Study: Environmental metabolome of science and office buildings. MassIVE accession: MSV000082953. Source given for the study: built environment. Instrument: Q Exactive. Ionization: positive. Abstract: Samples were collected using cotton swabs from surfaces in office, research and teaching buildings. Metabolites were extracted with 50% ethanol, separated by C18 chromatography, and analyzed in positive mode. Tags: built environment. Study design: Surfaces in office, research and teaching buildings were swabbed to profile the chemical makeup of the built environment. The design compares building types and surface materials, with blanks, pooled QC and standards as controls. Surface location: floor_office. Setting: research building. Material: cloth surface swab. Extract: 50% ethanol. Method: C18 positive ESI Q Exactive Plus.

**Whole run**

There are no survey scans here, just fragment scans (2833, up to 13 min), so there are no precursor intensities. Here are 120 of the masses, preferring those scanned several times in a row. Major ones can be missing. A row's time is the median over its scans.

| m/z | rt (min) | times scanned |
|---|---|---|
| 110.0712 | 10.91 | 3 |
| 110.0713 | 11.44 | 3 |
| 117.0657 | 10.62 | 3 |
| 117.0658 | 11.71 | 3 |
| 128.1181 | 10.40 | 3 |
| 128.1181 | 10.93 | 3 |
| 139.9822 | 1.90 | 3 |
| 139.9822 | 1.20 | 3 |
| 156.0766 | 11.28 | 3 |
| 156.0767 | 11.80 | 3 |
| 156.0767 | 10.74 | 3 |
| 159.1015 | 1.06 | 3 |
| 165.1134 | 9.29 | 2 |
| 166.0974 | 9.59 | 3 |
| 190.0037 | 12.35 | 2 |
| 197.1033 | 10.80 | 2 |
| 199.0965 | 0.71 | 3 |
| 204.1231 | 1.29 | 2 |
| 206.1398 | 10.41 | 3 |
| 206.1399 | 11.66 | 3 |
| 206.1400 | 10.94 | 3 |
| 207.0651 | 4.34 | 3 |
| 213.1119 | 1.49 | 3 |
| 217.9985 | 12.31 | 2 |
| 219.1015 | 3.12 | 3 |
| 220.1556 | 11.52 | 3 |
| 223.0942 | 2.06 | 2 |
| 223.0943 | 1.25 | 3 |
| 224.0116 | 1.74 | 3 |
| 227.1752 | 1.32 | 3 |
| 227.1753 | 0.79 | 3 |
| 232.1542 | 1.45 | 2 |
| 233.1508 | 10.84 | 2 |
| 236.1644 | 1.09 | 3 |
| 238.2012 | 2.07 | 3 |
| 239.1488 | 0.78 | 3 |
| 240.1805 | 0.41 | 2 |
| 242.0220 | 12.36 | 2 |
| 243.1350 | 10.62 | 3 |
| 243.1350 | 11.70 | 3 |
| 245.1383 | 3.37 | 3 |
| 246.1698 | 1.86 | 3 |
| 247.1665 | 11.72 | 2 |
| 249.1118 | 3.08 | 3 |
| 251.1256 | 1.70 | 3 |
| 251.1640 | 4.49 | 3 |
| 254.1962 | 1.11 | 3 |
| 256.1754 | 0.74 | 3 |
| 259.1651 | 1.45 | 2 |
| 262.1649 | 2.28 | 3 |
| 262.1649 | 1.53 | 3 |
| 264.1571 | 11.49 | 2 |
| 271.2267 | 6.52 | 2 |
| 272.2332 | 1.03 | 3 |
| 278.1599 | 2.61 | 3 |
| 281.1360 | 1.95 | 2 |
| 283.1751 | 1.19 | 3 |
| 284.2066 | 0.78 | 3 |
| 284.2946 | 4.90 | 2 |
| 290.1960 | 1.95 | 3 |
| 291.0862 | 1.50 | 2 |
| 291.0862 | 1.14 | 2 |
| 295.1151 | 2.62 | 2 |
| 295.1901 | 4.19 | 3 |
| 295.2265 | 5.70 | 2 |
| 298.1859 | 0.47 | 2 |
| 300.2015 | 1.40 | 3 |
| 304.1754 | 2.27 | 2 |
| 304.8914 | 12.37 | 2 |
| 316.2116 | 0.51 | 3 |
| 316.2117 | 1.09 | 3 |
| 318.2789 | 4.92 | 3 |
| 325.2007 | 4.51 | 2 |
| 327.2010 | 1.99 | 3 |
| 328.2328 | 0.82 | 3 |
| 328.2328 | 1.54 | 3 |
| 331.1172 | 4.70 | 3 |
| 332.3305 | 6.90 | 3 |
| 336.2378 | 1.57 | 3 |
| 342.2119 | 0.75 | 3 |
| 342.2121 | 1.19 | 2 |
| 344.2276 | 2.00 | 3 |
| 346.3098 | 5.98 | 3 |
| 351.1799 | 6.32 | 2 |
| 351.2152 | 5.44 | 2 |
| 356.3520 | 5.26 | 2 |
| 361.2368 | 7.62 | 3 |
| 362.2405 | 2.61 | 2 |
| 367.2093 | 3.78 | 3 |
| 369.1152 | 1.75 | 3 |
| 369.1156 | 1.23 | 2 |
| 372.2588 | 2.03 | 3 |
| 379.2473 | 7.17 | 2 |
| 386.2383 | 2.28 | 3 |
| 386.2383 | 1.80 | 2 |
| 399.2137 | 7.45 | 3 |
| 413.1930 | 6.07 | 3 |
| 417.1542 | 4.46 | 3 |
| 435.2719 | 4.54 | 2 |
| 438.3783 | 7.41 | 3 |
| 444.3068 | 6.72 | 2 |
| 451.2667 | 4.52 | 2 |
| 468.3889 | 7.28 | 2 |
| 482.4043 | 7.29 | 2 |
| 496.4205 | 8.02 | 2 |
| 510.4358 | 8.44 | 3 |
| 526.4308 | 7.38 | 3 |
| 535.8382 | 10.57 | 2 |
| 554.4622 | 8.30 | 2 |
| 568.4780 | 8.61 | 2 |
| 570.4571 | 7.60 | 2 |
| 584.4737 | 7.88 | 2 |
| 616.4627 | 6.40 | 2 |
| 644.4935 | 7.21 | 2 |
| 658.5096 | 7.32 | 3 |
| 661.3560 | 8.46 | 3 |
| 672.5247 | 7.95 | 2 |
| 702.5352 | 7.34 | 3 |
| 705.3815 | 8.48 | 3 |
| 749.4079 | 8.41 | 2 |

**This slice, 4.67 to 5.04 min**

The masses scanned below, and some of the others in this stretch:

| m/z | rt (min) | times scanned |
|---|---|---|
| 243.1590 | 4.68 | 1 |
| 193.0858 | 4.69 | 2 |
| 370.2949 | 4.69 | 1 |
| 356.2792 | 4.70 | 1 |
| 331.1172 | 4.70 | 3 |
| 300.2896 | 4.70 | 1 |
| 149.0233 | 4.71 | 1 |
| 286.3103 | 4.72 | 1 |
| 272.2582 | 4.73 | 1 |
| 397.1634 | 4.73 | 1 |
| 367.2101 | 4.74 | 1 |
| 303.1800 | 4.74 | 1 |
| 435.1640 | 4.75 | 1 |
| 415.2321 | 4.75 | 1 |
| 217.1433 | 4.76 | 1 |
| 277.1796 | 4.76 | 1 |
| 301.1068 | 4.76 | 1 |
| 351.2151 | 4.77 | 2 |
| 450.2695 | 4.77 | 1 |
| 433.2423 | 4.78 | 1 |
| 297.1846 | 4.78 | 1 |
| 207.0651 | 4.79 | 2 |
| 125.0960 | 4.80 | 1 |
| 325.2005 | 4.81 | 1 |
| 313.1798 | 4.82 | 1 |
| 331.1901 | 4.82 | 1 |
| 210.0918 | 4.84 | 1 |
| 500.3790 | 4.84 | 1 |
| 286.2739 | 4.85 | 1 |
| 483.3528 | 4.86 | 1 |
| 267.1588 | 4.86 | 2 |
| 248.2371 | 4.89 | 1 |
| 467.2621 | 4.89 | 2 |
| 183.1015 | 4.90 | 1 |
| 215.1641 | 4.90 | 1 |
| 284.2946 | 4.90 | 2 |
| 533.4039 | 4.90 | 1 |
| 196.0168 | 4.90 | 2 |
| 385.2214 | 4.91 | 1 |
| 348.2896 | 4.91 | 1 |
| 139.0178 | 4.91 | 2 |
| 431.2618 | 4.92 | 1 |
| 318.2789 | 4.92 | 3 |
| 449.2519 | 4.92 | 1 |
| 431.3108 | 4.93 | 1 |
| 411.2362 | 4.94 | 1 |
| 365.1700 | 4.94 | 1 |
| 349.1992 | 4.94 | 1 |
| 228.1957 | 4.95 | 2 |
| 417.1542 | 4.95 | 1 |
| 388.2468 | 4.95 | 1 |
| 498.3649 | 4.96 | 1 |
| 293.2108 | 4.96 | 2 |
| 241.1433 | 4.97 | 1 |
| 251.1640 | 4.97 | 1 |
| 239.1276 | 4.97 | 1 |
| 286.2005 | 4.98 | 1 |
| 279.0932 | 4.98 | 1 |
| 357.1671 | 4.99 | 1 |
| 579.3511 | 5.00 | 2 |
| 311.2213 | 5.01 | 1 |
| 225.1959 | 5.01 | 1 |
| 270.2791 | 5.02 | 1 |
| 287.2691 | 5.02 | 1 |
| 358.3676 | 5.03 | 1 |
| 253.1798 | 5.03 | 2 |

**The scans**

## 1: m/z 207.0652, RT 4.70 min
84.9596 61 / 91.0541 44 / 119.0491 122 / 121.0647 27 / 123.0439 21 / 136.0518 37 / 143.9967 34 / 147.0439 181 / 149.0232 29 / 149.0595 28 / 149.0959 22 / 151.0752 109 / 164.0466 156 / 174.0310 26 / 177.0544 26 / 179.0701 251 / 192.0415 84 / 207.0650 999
C11H11O4+; most likely C11H10O4 as [M+H]+. No structure assigned.
Annotated peaks: 207.0650 = C11H11O4+ precursor; 192.0415 = C10H8O4+•; 179.0701 = C10H11O3+ (loss of CO); 177.0544 = C10H9O3+ (loss of CH2O); 174.0310 = C10H6O3+•; 164.0466 = C9H8O3+•; 151.0752 = C9H11O2+ (loss of C2O2); 149.0595 = C9H9O2+ (loss of C2H2O2); 149.0232 = C8H5O3+ (loss of C3H6O); 147.0439 = C9H7O2+ (loss of C2H4O2); 136.0518 = C8H8O2+•; 123.0439 = C7H7O2+ (loss of C4H4O2); 121.0647 = C8H9O+ (loss of C3H2O3); 119.0491 = C8H7O+ (loss of C3H4O3); 91.0541 = C7H7+

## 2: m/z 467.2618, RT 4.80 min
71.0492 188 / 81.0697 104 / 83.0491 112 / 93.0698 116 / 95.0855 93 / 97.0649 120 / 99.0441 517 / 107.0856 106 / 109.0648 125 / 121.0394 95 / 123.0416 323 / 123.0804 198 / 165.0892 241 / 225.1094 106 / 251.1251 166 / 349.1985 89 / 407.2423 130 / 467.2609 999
Fragments with one fitting formula: 123.0804 C8H11O+, 109.0648 C7H9O+, 107.0856 C8H11+, 99.0441 C5H7O2+, 97.0649 C6H9O+, 95.0855 C7H11+, 93.0698 C7H9+, 83.0491 C5H7O+, 81.0697 C6H9+, 71.0492 C4H7O+.

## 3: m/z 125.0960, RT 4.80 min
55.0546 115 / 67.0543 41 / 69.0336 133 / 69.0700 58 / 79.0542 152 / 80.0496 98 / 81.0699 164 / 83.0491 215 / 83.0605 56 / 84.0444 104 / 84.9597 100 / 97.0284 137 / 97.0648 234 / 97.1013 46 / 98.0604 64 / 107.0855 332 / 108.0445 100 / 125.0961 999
The ion is C8H13O+.
Annotated peaks: 125.0961 = C8H13O+ precursor; 107.0855 = C8H11+ (loss of H2O); 97.1013 = C7H13+ (loss of CO); 97.0648 = C6H9O+ (loss of C2H4); 83.0491 = C5H7O+ (loss of C3H6); 81.0699 = C6H9+ (loss of C2H4O); 79.0542 = C6H7+ (loss of C2H6O); 69.0700 = C5H9+ (loss of C3H4O); 69.0336 = C4H5O+ (loss of C4H8); 67.0543 = C5H7+ (loss of C3H6O); 55.0546 = C4H7+ (loss of C4H6O)

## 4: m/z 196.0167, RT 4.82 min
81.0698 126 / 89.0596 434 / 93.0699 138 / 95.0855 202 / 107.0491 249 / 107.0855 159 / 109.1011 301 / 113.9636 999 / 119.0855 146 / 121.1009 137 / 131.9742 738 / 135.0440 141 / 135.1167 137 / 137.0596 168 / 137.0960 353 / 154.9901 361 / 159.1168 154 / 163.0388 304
Probably not a sample metabolite as such: iron adduct ion, FeC6H10N3O+.

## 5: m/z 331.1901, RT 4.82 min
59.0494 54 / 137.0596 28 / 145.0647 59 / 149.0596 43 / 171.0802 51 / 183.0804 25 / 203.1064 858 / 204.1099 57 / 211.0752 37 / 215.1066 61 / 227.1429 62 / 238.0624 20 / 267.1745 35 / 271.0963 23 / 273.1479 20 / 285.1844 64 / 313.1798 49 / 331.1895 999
[M+H]+ of C20H26O4; a weak lead is 15-Hydroxy-7-oxodehydroabietic acid, CC(C)(O)c1ccc2c(c1)C(=O)CC1C(C)(C(=O)O)CCCC21C or something close to it.
Annotated peaks: 331.1895 = C20H27O4+ precursor; 313.1798 = C20H25O3+ (loss of H2O); 285.1844 = C19H25O2+ (loss of CH2O2); 267.1745 = C19H23O+ (loss of CH2O2 + H2O); 227.1429 = C16H19O+; 215.1066 = C14H15O2+; 203.1064 = C13H15O2+; 171.0802 = C12H11O+; 149.0596 = C9H9O2+; 145.0647 = C10H9O+; 59.0494 = C3H7O+
Possible structures for C20H26O4 [M+H]+ (probability): 15-Hydroxy-7-oxodehydroabietic acid, CC(C)(O)c1ccc2c(c1)C(=O)CC1C(C)(C(=O)O)CCCC21C: 39%; something else: 61%

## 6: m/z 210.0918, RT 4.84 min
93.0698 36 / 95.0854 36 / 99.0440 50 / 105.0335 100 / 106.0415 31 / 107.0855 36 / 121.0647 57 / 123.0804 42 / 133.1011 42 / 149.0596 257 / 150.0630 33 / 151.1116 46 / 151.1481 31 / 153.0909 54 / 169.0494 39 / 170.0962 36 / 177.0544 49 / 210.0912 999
Fragments with one fitting formula: 170.0962 C12H12N+, 133.1011 C10H13+.

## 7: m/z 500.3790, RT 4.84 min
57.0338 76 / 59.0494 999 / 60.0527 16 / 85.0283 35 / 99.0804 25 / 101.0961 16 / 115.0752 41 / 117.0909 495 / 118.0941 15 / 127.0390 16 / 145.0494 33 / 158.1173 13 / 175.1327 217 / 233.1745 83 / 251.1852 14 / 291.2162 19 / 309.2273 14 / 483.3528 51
[M+NH4]+ of C24H50O9, probably PPG (8), CC(O)COC(C)COC(C)COC(C)COC(C)COC(C)COC(C)COC(C)CO. Likely class: Organooxygen compounds.
Annotated peaks: 483.3528 = C24H51O9+ (loss of NH3); 233.1745 = C12H25O4+; 175.1327 = C9H19O3+; 117.0909 = C6H13O2+; 115.0752 = C6H11O2+; 59.0494 = C3H7O+; 57.0338 = C3H5O+
Possible structures for C24H50O9 [M+NH4]+ (probability): PPG (8), CC(O)COC(C)COC(C)COC(C)COC(C)COC(C)COC(C)COC(C)CO: 72%; CC(O)COC(C)COC(C)COC(C)COCC(C)OCC(C)OCC(C)OCC(C)O: 6%; something else: 22%

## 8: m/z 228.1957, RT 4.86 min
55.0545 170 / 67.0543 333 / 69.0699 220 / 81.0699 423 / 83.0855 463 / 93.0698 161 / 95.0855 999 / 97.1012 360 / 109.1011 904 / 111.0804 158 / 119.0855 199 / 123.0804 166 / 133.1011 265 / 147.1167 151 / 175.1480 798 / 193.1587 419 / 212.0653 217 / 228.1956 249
The ion is C13H26NO2+.
Annotated peaks: 228.1956 = C13H26NO2+ precursor; 193.1587 = C13H21O+ (loss of H2O + NH3); 175.1480 = C13H19+ (loss of 2 H2O + NH3); 147.1167 = C11H15+; 133.1011 = C10H13+; 123.0804 = C8H11O+; 119.0855 = C9H11+; 111.0804 = C7H11O+; 109.1011 = C8H13+; 97.1012 = C7H13+; 95.0855 = C7H11+; 93.0698 = C7H9+; 83.0855 = C6H11+; 81.0699 = C6H9+; 69.0699 = C5H9+; 67.0543 = C5H7+; 55.0545 = C4H7+

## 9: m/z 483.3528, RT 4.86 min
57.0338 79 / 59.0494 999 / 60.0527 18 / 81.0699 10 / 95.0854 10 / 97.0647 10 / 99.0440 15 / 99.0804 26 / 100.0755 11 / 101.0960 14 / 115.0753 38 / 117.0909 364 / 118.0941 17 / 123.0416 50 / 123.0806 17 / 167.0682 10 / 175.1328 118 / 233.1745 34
Appears at about the same time as scan 7, and together they fit one molecule, C24H50O9, as [M+NH4]+ there and [M+H]+ here. C24H50O9, seen as [M+H]+. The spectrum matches PPG (8), CC(O)COC(C)COC(C)COC(C)COC(C)COC(C)COC(C)COC(C)CO (MSI level 2).
Annotated peaks: 233.1745 = C12H25O4+; 175.1328 = C9H19O3+; 117.0909 = C6H13O2+; 115.0753 = C6H11O2+; 101.0960 = C6H13O+; 99.0804 = C6H11O+; 59.0494 = C3H7O+; 57.0338 = C3H5O+

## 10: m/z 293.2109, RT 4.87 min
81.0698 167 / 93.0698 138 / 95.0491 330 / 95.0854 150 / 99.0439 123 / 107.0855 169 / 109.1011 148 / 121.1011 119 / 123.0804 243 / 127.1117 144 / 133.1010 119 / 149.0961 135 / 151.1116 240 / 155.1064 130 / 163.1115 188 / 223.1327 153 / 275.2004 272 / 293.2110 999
The ion is C18H29O3+.
Annotated peaks: 293.2110 = C18H29O3+ precursor; 275.2004 = C18H27O2+ (loss of H2O); 223.1327 = C13H19O3+ (loss of C5H10); 163.1115 = C11H15O+; 155.1064 = C9H15O2+; 151.1116 = C10H15O+; 149.0961 = C10H13O+; 133.1010 = C10H13+; 127.1117 = C8H15O+; 123.0804 = C8H11O+; 121.1011 = C9H13+; 109.1011 = C8H13+; 107.0855 = C8H11+; 99.0439 = C5H7O2+; 95.0854 = C7H11+; 95.0491 = C6H7O+; 93.0698 = C7H9+; 81.0698 = C6H9+

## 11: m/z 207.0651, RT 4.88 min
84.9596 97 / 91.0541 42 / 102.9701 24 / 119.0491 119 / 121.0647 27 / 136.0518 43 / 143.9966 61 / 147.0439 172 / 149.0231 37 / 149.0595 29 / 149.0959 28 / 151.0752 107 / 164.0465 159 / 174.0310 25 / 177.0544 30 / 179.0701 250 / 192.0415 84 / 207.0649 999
The ion is C11H11O4+.
Annotated peaks: 207.0649 = C11H11O4+ precursor; 192.0415 = C10H8O4+•; 179.0701 = C10H11O3+ (loss of CO); 177.0544 = C10H9O3+ (loss of CH2O); 174.0310 = C10H6O3+•; 164.0465 = C9H8O3+•; 151.0752 = C9H11O2+ (loss of C2O2); 149.0595 = C9H9O2+ (loss of C2H2O2); 149.0231 = C8H5O3+ (loss of C3H6O); 147.0439 = C9H7O2+ (loss of C2H4O2); 136.0518 = C8H8O2+•; 121.0647 = C8H9O+ (loss of C3H2O3); 119.0491 = C8H7O+ (loss of C3H4O3); 91.0541 = C7H7+

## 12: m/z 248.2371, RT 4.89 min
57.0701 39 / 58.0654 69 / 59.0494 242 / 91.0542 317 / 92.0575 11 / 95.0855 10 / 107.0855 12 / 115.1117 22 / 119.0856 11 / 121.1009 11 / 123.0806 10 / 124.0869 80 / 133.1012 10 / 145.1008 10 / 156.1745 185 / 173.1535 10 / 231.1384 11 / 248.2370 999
[M]+ of C17H30N, probably Benzyl-dimethyl-octylammonium, CCCCCCCC[N+](C)(C)Cc1ccccc1.
Annotated peaks: 248.2370 = C17H30N+ precursor; 156.1745 = C10H22N+ (loss of C7H8); 91.0542 = C7H7+ benzyl/tropylium; 58.0654 = C3H8N+ dimethyliminium; 57.0701 = C4H9+ (piece *CCCC)
Possible structures for C17H30N [M]+ (probability): Benzyl-dimethyl-octylammonium, CCCCCCCC[N+](C)(C)Cc1ccccc1: 77%; something else: 23%

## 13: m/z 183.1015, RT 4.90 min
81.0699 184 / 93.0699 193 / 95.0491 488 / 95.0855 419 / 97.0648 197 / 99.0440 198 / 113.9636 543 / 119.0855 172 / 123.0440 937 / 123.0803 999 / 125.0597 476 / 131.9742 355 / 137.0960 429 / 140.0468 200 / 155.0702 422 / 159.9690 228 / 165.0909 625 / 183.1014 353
The ion is C10H15O3+.
Annotated peaks: 183.1014 = C10H15O3+ precursor; 165.0909 = C10H13O2+ (loss of H2O); 155.0702 = C8H11O3+ (loss of C2H4); 140.0468 = C7H8O3+•; 137.0960 = C9H13O+ (loss of CH2O2); 125.0597 = C7H9O2+ (loss of C3H6O); 123.0803 = C8H11O+ (loss of C2H4O2); 123.0440 = C7H7O2+ (loss of C3H8O); 119.0855 = C9H11+ (loss of CH2O2 + H2O); 99.0440 = C5H7O2+ (loss of C5H8O); 97.0648 = C6H9O+ (loss of C4H6O2); 95.0855 = C7H11+ (loss of C3H4O3); 95.0491 = C6H7O+ (loss of C4H8O2); 93.0699 = C7H9+ (loss of C3H6O3); 81.0699 = C6H9+

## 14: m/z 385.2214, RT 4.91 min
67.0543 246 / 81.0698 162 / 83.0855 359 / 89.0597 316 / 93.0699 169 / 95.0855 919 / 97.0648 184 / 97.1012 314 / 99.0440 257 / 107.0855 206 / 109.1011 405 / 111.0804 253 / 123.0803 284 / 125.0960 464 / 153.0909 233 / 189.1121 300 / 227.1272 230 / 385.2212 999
Tentative composition C20H33O7+. Another ion of the same compound would help confirm this.
Annotated peaks: 385.2212 = C20H33O7+ precursor; 227.1272 = C12H19O4+; 189.1121 = C9H17O4+; 153.0909 = C9H13O2+; 125.0960 = C8H13O+; 123.0803 = C8H11O+; 111.0804 = C7H11O+; 109.1011 = C8H13+; 107.0855 = C8H11+; 99.0440 = C5H7O2+; 97.1012 = C7H13+; 97.0648 = C6H9O+; 95.0855 = C7H11+; 93.0699 = C7H9+; 89.0597 = C4H9O2+; 83.0855 = C6H11+; 81.0698 = C6H9+; 67.0543 = C5H7+

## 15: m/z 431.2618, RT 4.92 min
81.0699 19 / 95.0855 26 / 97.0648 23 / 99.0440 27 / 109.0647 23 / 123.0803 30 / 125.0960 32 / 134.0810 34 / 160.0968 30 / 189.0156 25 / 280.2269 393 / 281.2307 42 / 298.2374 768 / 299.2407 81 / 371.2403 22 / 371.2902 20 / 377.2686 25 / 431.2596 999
Tentative composition C20H40NaO8+. Another ion of the same compound would help confirm this.

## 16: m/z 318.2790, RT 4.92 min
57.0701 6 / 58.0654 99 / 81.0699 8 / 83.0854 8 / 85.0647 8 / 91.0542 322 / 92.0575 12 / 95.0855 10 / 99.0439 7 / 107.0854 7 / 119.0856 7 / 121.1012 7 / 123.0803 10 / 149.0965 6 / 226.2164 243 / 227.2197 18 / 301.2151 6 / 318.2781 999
C21H36NO+; most likely C21H36NO as [M]+. No structure assigned.
Annotated peaks: 318.2781 = C21H36NO+ precursor; 226.2164 = C14H28NO+ (loss of C7H8); 91.0542 = C7H7+; 58.0654 = C3H8N+
Possible structures for C21H36NO [M]+ (probability): CC(=O)CCCCCCCCCC[N+](C)(C)Cc1ccccc1 (in silico): 23%; something else: 77%

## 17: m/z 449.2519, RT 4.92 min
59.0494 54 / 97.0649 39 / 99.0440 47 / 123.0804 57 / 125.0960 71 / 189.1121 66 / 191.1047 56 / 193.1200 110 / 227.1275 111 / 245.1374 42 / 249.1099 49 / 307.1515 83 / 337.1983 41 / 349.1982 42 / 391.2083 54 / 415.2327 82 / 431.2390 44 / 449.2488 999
C23H38NaO7+; most likely C23H38O7 as [M+Na]+. No structure assigned.
Annotated peaks: 449.2488 = C23H38NaO7+ precursor; 431.2390 = C23H36NaO6+ (loss of H2O); 391.2083 = C20H32NaO6+ (loss of C3H6O); 349.1982 = C18H30NaO5+; 337.1983 = C17H30NaO5+; 307.1515 = C15H24NaO5+; 249.1099 = C12H18NaO4+; 245.1374 = C12H21O5+; 227.1275 = C12H19O4+; 193.1200 = C10H18NaO2+; 191.1047 = C10H16NaO2+; 189.1121 = C9H17O4+; 125.0960 = C8H13O+; 123.0804 = C8H11O+; 99.0440 = C5H7O2+; 97.0649 = C6H9O+; 59.0494 = C3H7O+

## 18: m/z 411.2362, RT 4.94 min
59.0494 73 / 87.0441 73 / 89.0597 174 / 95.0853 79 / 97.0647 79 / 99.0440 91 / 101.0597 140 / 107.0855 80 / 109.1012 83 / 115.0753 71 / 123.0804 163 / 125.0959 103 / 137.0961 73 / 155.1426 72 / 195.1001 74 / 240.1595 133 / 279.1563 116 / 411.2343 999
Ranked ion formulas (unconfirmed): C20H36NaO7+, score 0.10. Fragments with one fitting formula: 155.1426 C10H19O+, 137.0961 C9H13O+, 125.0959 C8H13O+, 123.0804 C8H11O+, 115.0753 C6H11O2+, 109.1012 C8H13+, 107.0855 C8H11+, 101.0597 C5H9O2+, 99.0440 C5H7O2+, 97.0647 C6H9O+, 95.0853 C7H11+, 89.0597 C4H9O2+, 87.0441 C4H7O2+, 59.0494 C3H7O+. Commonly read as 89.0597 (polyethylene glycol unit), though other structures fit.

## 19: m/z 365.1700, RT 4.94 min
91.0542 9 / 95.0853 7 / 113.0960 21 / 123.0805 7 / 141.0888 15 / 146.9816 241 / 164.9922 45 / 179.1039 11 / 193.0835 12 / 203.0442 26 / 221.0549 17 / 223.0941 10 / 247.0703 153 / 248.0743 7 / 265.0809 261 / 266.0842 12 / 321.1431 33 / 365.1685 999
[M+Na]+ of C14H31O7P, probably bis(2-butoxyethyl) 2-hydroxyethyl phosphate, CCCCOCCOP(=O)(OCCO)OCCOCCCC. Likely class: Organic phosphoric acids and derivatives.
Annotated peaks: 365.1685 = C14H31NaO7P+ precursor; 321.1431 = C12H27NaO6P+ (loss of C2H4O); 265.0809 = C8H19NaO6P+; 247.0703 = C8H17NaO5P+; 221.0549 = C6H15NaO5P+; 203.0442 = C6H13NaO4P+; 164.9922 = C2H7NaO5P+; 146.9816 = C2H5NaO4P+; 141.0888 = C6H14NaO2+; 113.0960 = C7H13O+
Possible structures for C14H31O7P [M+Na]+ (probability): bis(2-butoxyethyl) 2-hydroxyethyl phosphate, CCCCOCCOP(=O)(OCCO)OCCOCCCC: 74%; something else: 26%

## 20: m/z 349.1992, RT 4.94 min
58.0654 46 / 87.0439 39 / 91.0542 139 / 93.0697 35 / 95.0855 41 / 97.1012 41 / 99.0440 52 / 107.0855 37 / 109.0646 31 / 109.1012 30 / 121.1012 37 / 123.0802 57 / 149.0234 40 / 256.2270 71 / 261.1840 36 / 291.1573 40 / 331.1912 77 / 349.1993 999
Tentative composition C20H29O5+. A better scan would help confirm this.
Annotated peaks: 349.1993 = C20H29O5+ precursor; 331.1912 = C20H27O4+ (loss of H2O); 261.1840 = C17H25O2+ (loss of C3H4O3); 149.0234 = C8H5O3+; 123.0802 = C8H11O+; 121.1012 = C9H13+; 109.1012 = C8H13+; 109.0646 = C7H9O+; 107.0855 = C8H11+; 99.0440 = C5H7O2+; 97.1012 = C7H13+; 95.0855 = C7H11+; 93.0697 = C7H9+; 91.0542 = C7H7+; 87.0439 = C4H7O2+

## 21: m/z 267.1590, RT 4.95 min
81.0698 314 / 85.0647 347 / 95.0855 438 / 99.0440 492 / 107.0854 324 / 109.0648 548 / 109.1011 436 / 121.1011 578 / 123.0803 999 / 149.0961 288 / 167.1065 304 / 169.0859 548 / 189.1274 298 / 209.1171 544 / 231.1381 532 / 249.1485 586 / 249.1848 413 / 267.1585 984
The ion is C15H23O4+.
Annotated peaks: 267.1585 = C15H23O4+ precursor; 249.1485 = C15H21O3+ (loss of H2O); 231.1381 = C15H19O2+ (loss of 2 H2O); 209.1171 = C12H17O3+ (loss of C3H6O); 189.1274 = C13H17O+ (loss of C2H6O3); 169.0859 = C9H13O3+ (loss of C6H10O); 167.1065 = C10H15O2+; 149.0961 = C10H13O+; 123.0803 = C8H11O+; 121.1011 = C9H13+; 109.1011 = C8H13+; 109.0648 = C7H9O+; 107.0854 = C8H11+; 99.0440 = C5H7O2+; 95.0855 = C7H11+; 85.0647 = C5H9O+; 81.0698 = C6H9+

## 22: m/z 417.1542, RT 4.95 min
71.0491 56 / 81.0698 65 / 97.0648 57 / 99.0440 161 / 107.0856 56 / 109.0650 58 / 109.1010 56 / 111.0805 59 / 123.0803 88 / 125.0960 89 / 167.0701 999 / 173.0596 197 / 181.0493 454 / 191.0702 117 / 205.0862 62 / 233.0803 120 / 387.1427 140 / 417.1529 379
The ion is C22H25O8+.
Annotated peaks: 417.1529 = C22H25O8+ precursor; 387.1427 = C21H23O7+ (loss of CH2O); 233.0803 = C13H13O4+; 205.0862 = C12H13O3+; 191.0702 = C11H11O3+; 181.0493 = C9H9O4+; 173.0596 = C11H9O2+; 167.0701 = C9H11O3+; 125.0960 = C8H13O+; 123.0803 = C8H11O+; 111.0805 = C7H11O+; 109.1010 = C8H13+; 109.0650 = C7H9O+; 107.0856 = C8H11+; 99.0440 = C5H7O2+; 97.0648 = C6H9O+; 81.0698 = C6H9+; 71.0491 = C4H7O+

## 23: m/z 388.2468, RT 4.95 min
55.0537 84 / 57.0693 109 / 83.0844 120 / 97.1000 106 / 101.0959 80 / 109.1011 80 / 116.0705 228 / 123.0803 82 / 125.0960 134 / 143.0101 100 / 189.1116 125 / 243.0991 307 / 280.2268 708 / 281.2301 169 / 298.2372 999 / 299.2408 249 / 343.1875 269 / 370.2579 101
Tentative composition C16H39NO7P+. A better scan would help confirm this.

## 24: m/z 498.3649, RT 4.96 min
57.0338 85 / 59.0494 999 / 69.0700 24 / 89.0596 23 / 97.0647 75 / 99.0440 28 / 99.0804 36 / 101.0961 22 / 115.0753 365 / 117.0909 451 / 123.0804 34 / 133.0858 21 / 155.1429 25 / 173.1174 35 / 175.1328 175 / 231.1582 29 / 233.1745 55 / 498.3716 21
C24H52NO9+; most likely C24H48O9 as [M+NH4]+. No structure assigned. Likely class: Organooxygen compounds.
Annotated peaks: 233.1745 = C12H25O4+; 175.1328 = C9H19O3+; 117.0909 = C6H13O2+; 115.0753 = C6H11O2+; 97.0647 = C6H9O+; 59.0494 = C3H7O+; 57.0338 = C3H5O+

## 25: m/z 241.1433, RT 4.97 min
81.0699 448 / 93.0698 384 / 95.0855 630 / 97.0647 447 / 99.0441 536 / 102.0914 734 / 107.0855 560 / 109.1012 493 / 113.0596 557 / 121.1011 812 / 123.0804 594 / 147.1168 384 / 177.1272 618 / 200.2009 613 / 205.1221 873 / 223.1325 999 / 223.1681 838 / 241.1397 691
Losses from the precursor: H2O to 223.1325, 2 H2O to 205.1221, CH2O2 + H2O to 177.1272, C6H10O4 to 95.0855. Fragments with one fitting formula: 147.1168 C11H15+, 123.0804 C8H11O+, 121.1011 C9H13+, 113.0596 C6H9O2+, 109.1012 C8H13+, 107.0855 C8H11+, 102.0914 C5H12NO+, 99.0441 C5H7O2+, 97.0647 C6H9O+, 95.0855 C7H11+, 93.0698 C7H9+, 81.0699 C6H9+.

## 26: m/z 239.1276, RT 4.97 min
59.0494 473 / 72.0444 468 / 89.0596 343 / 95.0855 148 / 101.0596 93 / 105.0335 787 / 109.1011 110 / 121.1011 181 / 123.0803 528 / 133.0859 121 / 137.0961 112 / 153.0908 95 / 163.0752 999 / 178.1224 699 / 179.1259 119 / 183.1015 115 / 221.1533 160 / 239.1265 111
C13H19O4+; most likely C13H18O4 as [M+H]+. No structure assigned.
Annotated peaks: 239.1265 = C13H19O4+ precursor; 183.1015 = C10H15O3+ (loss of C3H4O); 163.0752 = C10H11O2+ (loss of C3H8O2); 153.0908 = C9H13O2+ (loss of C4H6O2); 137.0961 = C9H13O+; 133.0859 = C6H13O3+; 123.0803 = C8H11O+; 121.1011 = C9H13+; 109.1011 = C8H13+; 105.0335 = C7H5O+; 101.0596 = C5H9O2+; 95.0855 = C7H11+; 89.0596 = C4H9O2+; 59.0494 = C3H7O+

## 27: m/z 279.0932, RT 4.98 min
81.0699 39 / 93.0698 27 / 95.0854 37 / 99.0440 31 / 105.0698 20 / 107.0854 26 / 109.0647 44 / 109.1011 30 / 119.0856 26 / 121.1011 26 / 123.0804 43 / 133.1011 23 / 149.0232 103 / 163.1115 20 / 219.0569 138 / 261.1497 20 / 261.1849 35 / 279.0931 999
The ion is C18H16OP+. A better scan would help confirm this.

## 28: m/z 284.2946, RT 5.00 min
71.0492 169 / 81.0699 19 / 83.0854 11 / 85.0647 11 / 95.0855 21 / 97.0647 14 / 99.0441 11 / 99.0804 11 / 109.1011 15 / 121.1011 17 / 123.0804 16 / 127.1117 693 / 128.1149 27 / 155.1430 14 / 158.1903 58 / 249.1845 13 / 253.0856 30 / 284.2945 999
Tentative composition C18H38NO+.
Annotated peaks: 284.2945 = C18H38NO+ precursor; 158.1903 = C10H24N+; 127.1117 = C8H15O+; 71.0492 = C4H7O+

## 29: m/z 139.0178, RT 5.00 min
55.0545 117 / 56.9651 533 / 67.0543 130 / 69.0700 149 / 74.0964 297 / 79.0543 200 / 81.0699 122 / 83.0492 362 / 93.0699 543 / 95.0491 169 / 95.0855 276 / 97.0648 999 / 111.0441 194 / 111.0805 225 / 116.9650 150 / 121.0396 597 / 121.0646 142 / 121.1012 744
Fragments with one fitting formula: 55.0545 C4H7+.

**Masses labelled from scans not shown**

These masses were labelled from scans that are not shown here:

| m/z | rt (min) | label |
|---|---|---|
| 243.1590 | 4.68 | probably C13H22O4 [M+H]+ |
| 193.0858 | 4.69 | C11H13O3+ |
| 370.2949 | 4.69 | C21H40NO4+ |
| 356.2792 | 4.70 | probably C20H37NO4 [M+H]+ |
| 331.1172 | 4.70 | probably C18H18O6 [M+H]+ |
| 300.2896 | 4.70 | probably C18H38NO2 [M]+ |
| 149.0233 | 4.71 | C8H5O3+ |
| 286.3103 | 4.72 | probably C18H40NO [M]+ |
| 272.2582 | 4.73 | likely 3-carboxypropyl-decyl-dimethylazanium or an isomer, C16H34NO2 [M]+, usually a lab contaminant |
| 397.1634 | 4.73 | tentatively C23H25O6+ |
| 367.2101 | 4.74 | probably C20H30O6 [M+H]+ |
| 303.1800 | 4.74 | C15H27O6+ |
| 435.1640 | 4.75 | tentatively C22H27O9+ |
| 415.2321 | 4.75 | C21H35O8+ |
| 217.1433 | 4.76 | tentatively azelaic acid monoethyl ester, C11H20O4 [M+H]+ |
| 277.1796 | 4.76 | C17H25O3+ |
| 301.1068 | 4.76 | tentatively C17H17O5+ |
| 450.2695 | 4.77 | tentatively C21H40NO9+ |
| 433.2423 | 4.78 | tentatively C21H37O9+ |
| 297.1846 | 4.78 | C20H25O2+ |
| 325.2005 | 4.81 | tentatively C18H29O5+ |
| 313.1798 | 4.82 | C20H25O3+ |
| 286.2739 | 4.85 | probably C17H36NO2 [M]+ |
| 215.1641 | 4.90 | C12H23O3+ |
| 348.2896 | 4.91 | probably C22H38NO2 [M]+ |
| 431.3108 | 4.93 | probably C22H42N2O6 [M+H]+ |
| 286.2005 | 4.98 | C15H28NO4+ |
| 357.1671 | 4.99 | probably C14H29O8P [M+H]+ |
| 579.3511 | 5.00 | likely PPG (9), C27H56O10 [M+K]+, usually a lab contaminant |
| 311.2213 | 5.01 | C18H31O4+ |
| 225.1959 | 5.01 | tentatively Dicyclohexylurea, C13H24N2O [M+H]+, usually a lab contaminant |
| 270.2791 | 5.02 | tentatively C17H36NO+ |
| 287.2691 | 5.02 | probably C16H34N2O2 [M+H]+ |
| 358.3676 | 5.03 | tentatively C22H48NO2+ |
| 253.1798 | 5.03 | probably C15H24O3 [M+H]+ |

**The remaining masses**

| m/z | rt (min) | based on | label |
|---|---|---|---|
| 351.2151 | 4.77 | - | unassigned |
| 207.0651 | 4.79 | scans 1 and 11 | probably C11H10O4 [M+H]+ |
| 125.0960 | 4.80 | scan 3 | C8H13O+ |
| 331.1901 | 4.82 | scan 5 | tentatively 15-Hydroxy-7-oxodehydroabietic acid or an isomer, C20H26O4 [M+H]+ |
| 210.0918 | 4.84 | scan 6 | unassigned |
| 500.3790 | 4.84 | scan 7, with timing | probably [M+NH4]+ of the molecule that gives 483.3528 (putatively PPG (8)), usually a lab contaminant |
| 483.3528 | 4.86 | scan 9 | putatively PPG (8), C24H50O9 [M+H]+, usually a lab contaminant |
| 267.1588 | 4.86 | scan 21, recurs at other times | C15H23O4+ (perhaps background, or a peak's tail) |
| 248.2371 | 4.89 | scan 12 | likely Benzyl-dimethyl-octylammonium, C17H30N [M]+, usually a lab contaminant |
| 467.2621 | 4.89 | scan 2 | unassigned |
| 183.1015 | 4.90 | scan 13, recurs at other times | C10H15O3+ (perhaps background, or a peak's tail) |
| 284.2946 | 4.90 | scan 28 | tentatively C18H38NO+ |
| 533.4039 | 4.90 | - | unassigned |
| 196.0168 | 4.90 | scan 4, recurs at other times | probably an iron adduct ion (perhaps background, or a peak's tail) |
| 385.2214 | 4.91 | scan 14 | tentatively C20H33O7+ |
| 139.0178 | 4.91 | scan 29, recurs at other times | unassigned (perhaps background, or a peak's tail) |
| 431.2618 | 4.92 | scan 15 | tentatively C20H40NaO8+ |
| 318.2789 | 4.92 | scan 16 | probably C21H36NO [M]+ |
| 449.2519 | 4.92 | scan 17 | probably C23H38O7 [M+Na]+ |
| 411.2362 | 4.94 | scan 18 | unassigned |
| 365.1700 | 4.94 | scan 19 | likely bis(2-butoxyethyl) 2-hydroxyethyl phosphate, C14H31O7P [M+Na]+, usually a lab contaminant |
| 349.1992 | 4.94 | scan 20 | tentatively C20H29O5+ |
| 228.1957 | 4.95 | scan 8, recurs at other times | C13H26NO2+ (perhaps background, or a peak's tail) |
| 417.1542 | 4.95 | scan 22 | C22H25O8+ |
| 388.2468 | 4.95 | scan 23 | tentatively C16H39NO7P+ |
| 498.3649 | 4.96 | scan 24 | probably C24H48O9 [M+NH4]+ |
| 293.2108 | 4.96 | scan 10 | C18H29O3+ |
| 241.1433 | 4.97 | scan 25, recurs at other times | unassigned (perhaps background, or a peak's tail) |
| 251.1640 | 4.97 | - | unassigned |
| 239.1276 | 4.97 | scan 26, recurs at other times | probably C13H18O4 [M+H]+ (perhaps background, or a peak's tail) |
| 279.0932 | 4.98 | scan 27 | probably C18H16OP+ |

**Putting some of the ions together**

- At 4.86 min, 2 masses probably come from one molecule, putatively PPG (8) (C24H50O9), usually a lab contaminant: 483.3528 [M+H]+ and 500.3790 [M+NH4]+.